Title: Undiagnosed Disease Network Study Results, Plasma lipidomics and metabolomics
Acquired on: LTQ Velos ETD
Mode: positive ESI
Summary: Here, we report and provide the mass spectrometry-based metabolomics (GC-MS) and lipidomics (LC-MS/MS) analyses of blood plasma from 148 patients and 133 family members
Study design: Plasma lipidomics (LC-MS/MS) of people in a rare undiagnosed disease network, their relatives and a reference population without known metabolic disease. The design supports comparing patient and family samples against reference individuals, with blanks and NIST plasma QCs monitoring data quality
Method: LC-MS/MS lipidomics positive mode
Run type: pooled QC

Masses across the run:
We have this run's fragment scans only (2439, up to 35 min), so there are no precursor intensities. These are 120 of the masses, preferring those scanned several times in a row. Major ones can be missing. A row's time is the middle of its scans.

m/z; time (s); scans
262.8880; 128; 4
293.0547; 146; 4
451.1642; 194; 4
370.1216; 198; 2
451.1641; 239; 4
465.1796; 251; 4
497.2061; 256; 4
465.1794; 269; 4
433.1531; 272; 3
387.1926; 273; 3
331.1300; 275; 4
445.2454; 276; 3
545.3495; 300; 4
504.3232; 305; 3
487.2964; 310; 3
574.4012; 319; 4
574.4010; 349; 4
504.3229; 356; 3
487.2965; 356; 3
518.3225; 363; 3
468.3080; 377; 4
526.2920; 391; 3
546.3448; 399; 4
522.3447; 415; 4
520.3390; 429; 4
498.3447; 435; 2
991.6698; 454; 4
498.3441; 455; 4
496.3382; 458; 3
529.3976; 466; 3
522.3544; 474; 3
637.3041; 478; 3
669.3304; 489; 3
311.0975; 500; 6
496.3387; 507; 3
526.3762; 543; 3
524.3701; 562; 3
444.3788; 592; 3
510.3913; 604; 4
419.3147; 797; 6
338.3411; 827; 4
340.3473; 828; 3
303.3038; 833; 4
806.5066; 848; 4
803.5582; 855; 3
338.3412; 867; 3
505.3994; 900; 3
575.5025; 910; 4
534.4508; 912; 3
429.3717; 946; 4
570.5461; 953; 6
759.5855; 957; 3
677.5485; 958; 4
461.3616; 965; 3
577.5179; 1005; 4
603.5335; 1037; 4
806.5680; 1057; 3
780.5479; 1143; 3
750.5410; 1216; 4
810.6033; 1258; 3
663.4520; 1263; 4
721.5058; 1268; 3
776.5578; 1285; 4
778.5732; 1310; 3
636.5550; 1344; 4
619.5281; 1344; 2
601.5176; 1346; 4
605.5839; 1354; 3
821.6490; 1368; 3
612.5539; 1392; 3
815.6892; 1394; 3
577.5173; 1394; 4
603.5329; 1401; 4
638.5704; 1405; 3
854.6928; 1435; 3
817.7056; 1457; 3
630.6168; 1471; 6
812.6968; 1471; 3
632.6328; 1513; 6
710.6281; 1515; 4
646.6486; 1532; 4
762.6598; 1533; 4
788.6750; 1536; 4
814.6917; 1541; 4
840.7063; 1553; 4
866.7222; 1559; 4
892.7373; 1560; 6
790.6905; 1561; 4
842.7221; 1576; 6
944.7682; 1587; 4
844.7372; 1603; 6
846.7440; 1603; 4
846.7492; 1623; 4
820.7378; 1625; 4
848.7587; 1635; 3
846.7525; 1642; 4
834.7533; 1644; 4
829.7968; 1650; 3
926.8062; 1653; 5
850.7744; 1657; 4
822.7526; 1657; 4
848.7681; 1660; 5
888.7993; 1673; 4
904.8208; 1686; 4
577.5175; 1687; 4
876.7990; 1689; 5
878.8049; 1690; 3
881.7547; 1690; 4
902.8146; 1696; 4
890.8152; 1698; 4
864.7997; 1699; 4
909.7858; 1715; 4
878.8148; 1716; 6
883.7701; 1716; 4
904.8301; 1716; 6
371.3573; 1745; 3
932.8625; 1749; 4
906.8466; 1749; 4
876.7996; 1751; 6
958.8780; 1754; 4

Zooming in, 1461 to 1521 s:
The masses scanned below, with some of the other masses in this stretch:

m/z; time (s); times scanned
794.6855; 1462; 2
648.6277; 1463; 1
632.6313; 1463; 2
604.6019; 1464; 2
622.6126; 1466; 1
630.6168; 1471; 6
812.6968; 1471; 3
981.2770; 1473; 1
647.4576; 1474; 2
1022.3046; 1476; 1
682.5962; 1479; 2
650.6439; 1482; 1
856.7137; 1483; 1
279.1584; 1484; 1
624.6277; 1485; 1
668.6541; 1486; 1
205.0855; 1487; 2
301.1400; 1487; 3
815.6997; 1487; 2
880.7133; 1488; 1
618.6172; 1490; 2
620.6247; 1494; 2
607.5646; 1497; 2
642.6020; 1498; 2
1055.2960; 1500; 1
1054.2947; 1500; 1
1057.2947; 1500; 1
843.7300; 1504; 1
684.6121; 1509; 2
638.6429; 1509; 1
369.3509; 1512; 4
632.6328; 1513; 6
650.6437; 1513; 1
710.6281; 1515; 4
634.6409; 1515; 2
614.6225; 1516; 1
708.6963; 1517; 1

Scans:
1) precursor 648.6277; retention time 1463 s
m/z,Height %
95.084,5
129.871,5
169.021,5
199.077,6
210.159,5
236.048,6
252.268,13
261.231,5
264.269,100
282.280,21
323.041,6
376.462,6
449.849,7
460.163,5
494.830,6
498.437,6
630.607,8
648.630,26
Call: Cer 18:1;O2/24:1, C42H81NO3, [M+H]+; ceramide by its class-specific fragments. Double-bond positions are not determined.
Annotated peaks: 252.268 = C17H34N+; 264.269 = C18H34N+; 648.630 = precursor

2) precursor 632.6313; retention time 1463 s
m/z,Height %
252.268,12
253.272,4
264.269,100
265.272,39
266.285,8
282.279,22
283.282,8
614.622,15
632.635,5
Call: Lipid: Cer 18:1;O2/24:0 (C42H83NO3, [M+H-H2O]+).
Annotated peaks: 252.268 = C17H34N+; 264.269 = C18H34N+; 282.279 = C18H36NO+; 614.622 = C42H80NO+ (loss of H2O); 632.635 = precursor

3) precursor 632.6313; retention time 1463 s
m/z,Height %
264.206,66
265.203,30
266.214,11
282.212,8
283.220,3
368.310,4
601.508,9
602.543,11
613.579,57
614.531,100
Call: Composition C42H82NO2+; not identified further. This scan alone may not settle the call. Much of the strong signal is not assigned to this ion.

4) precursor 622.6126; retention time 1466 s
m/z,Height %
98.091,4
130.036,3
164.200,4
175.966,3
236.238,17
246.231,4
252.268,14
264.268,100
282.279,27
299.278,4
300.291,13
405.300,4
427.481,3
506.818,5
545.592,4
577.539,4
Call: The fragments point to ceramide: Cer 18:1;O2/22:0, C40H79NO3, [M+H]+.
Annotated peaks: 236.238 = C16H30N+; 252.268 = C17H34N+; 264.268 = C18H34N+; 282.279 = C18H36NO+; 300.291 = C18H38NO2+

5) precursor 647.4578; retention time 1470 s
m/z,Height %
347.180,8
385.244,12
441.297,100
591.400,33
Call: Composition C42H64O3P+; not identified further. This scan alone may not settle the call.

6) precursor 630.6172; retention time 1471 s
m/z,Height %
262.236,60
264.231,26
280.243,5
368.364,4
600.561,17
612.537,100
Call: Ion formula probably C42H80NO2+. This scan alone may not settle the call. Much of the strong signal is not assigned to this ion.

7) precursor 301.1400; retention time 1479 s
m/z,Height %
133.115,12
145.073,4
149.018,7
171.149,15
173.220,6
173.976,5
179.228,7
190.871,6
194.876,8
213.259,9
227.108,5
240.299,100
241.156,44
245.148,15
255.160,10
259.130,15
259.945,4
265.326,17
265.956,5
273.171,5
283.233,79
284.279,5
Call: Ion formula probably C16H22NaO4+. This scan alone may not settle the call.

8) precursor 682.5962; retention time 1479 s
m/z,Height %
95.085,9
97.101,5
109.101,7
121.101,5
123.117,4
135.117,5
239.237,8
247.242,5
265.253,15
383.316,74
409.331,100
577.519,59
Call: Likely formula C41H76O6 ([M+NH4]+, ion C41H80NO6+). Likely class: Glycerolipids.
Annotated peaks: 95.085 = C7H11+; 97.101 = C7H13+; 109.101 = C8H13+; 121.101 = C9H13+; 123.117 = C9H15+; 135.117 = C10H15+; 239.237 = C16H31O+; 247.242 = C18H31+; 265.253 = C18H33O+; 383.316 = C23H43O4+; 409.331 = C25H45O4+; 577.519 = C37H69O4+

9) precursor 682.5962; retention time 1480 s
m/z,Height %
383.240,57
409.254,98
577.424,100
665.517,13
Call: Composition C41H80NO6+; not identified further. This scan alone may not settle the call. Much of the strong signal is not assigned to this ion.

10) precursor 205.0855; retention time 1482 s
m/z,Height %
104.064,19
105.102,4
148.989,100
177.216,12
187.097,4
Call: Ion formula probably C12H13O3+. This scan alone may not settle the call. Much of the strong signal is not assigned to this ion.

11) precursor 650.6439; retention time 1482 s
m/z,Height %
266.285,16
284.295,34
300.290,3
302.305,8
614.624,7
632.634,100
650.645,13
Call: Composition C42H84NO3+; not identified further. Likely class: Sphingolipids.
Annotated peaks: 266.285 = C18H36N+; 284.295 = C18H38NO+; 302.305 = C18H40NO2+; 614.624 = C42H80NO+ (loss of 2 H2O); 632.634 = C42H82NO2+ (loss of H2O); 650.645 = precursor

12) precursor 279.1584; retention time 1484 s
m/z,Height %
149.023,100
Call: Likely formula C16H22O4 ([M+H]+, ion C16H23O4+). Likely class: Benzene and substituted derivatives.
Structure candidates for C16H22O4 [M+H]+, most likely first: 0.29 Dibutyl phthalate, CCCCOC(=O)c1ccccc1C(=O)OCCCC; 0.08 Diisobutyl phthalate, CC(C)COC(=O)c1ccccc1C(=O)OCC(C)C; 0.06 Octyl hydrogen phthalate, CCCCCCCCOC(=O)c1ccccc1C(=O)O; 0.57 none of these
Annotated peaks: 149.023 = C8H5O3+

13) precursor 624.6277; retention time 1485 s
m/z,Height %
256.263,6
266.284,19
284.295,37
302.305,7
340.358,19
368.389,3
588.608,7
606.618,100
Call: C40H81NO3, seen as [M+H]+: Cer 40:0;O2. Class: ceramide.
Annotated peaks: 256.263 = C16H34NO+; 266.284 = C18H36N+; 284.295 = C18H38NO+; 302.305 = C18H40NO2+; 340.358 = C22H46NO+; 368.389 = C24H50NO+; 588.608 = C40H78NO+ (loss of 2 H2O); 606.618 = C40H80NO2+ (loss of H2O)

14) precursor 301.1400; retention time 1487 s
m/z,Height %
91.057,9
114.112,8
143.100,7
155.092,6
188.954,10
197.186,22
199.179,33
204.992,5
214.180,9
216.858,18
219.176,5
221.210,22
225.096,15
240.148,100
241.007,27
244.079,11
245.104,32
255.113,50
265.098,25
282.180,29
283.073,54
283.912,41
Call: Ion formula probably C16H22NaO4+. This scan alone may not settle the call.

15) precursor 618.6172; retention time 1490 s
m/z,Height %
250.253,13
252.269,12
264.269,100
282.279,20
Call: The fragments point to ceramide: Cer 18:1;O2/23:0, C41H81NO3, [M+H-H2O]+.
Annotated peaks: 250.253 = C17H32N+; 252.269 = C17H34N+; 264.269 = C18H34N+; 282.279 = C18H36NO+

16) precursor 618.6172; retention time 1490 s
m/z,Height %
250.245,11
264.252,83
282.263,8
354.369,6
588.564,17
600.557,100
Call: Composition C41H80NO2+; not identified further. This scan alone may not settle the call. Much of the strong signal is not assigned to this ion.

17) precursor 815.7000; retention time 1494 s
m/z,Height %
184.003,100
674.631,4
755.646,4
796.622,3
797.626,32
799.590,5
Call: Ion formula probably C47H96N2O6P+. This scan alone may not settle the call.

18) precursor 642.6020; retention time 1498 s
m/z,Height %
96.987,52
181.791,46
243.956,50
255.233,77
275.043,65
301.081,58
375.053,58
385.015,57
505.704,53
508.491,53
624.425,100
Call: Ion formula probably C39H80NO5+.

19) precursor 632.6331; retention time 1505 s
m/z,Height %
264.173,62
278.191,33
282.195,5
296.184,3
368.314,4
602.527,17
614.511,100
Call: Ion formula probably C42H82NO2+. This scan alone may not settle the call. Much of the strong signal is not assigned to this ion.

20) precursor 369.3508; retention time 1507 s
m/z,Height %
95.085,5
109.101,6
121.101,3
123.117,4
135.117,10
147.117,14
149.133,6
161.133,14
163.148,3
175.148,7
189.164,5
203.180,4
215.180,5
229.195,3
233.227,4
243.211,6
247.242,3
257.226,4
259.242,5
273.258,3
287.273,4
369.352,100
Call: Composition C27H45+; not identified further. Likely class: Steroids and steroid derivatives.
Annotated peaks: 95.085 = C7H11+; 109.101 = C8H13+; 121.101 = C9H13+; 123.117 = C9H15+; 135.117 = C10H15+; 147.117 = C11H15+; 149.133 = C11H17+; 161.133 = C12H17+; 163.148 = C12H19+; 175.148 = C13H19+; 189.164 = C14H21+; 203.180 = C15H23+; 215.180 = C16H23+; 229.195 = C17H25+; 233.227 = C17H29+; 243.211 = C18H27+; 247.242 = C18H31+; 257.226 = C19H29+; 259.242 = C19H31+; 273.258 = C20H33+ (loss of C7H12); 287.273 = C21H35+ (loss of C6H10); 369.352 = precursor

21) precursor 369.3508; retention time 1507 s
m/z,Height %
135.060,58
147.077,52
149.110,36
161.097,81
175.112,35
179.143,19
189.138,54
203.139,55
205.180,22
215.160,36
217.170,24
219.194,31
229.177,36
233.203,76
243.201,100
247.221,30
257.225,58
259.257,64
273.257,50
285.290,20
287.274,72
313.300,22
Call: Composition C27H45+; not identified further. This scan alone may not settle the call. Much of the strong signal is not assigned to this ion.

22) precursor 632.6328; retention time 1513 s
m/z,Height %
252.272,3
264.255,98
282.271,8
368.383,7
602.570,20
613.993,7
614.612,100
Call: Composition C42H82NO2+; not identified further. This scan alone may not settle the call. Much of the strong signal is not assigned to this ion.

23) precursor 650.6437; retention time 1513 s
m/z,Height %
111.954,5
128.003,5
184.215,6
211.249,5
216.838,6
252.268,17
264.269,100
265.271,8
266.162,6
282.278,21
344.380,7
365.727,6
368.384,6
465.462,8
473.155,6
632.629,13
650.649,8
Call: Lipid: Cer 18:1;O2/24:0 (C42H83NO3, [M+H]+).
Annotated peaks: 252.268 = C17H34N+; 264.269 = C18H34N+; 650.649 = precursor

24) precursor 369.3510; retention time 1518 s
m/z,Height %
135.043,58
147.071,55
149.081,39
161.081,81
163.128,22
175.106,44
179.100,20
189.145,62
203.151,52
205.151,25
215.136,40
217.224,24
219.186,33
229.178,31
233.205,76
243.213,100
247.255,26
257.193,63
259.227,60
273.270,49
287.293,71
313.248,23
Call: Composition C27H45+; not identified further. This scan alone may not settle the call. Much of the strong signal is not assigned to this ion.

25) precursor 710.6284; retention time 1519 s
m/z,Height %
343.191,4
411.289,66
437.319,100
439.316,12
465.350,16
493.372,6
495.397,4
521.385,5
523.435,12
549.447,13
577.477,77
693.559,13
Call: Composition C43H84NO6+; not identified further. This scan alone may not settle the call. Much of the strong signal is not assigned to this ion.

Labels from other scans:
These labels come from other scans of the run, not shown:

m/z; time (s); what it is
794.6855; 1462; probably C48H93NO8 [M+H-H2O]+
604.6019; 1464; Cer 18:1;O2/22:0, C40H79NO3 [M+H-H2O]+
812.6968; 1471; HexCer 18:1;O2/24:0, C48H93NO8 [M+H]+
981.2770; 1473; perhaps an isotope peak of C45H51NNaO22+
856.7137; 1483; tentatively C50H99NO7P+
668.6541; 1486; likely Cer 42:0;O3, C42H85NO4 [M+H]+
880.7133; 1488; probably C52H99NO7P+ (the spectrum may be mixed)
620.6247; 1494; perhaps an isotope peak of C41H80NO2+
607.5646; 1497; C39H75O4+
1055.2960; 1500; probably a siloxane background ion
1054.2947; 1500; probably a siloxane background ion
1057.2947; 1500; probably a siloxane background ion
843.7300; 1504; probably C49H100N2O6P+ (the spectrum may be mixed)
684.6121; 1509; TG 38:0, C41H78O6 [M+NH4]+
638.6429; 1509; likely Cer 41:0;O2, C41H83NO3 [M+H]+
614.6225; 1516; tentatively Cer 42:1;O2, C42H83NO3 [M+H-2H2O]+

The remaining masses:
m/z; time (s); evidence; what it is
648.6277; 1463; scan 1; Cer 18:1;O2/24:1, C42H81NO3 [M+H]+
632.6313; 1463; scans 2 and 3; Cer 18:1;O2/24:0, C42H83NO3 [M+H-H2O]+
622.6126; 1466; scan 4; Cer 18:1;O2/22:0, C40H79NO3 [M+H]+
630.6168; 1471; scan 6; tentatively C42H80NO2+ (the spectrum may be mixed)
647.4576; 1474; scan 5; probably C42H64O3P+
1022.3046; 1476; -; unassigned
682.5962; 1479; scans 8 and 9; probably C41H76O6 [M+NH4]+
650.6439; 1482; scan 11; C42H84NO3+
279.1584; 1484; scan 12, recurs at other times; probably C16H22O4 [M+H]+ (perhaps background, or a peak's tail)
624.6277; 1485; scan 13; putatively Cer 40:0;O2, C40H81NO3 [M+H]+
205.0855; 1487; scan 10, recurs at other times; tentatively C12H13O3+ (the spectrum may be mixed) (perhaps background, or a peak's tail)
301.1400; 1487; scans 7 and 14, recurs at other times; tentatively C16H22NaO4+ (perhaps background, or a peak's tail)
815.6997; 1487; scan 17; tentatively C47H96N2O6P+
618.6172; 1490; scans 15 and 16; Cer 18:1;O2/23:0, C41H81NO3 [M+H-H2O]+
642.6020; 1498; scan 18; tentatively C39H80NO5+
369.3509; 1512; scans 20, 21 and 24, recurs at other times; C27H45+ (perhaps background, or a peak's tail)
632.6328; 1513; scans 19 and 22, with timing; probably [M+H-H2O]+ of the molecule that gives 650.6437 (Cer 18:1;O2/24:0)
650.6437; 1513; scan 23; Cer 18:1;O2/24:0, C42H83NO3 [M+H]+
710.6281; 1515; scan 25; probably C43H84NO6+ (the spectrum may be mixed)
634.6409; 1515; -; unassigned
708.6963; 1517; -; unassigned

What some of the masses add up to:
- At 1513 s, 2 masses probably come from one molecule, Cer 18:1;O2/24:0 (C42H83NO3): 650.6437 [M+H]+ and 632.6328 [M+H-H2O]+.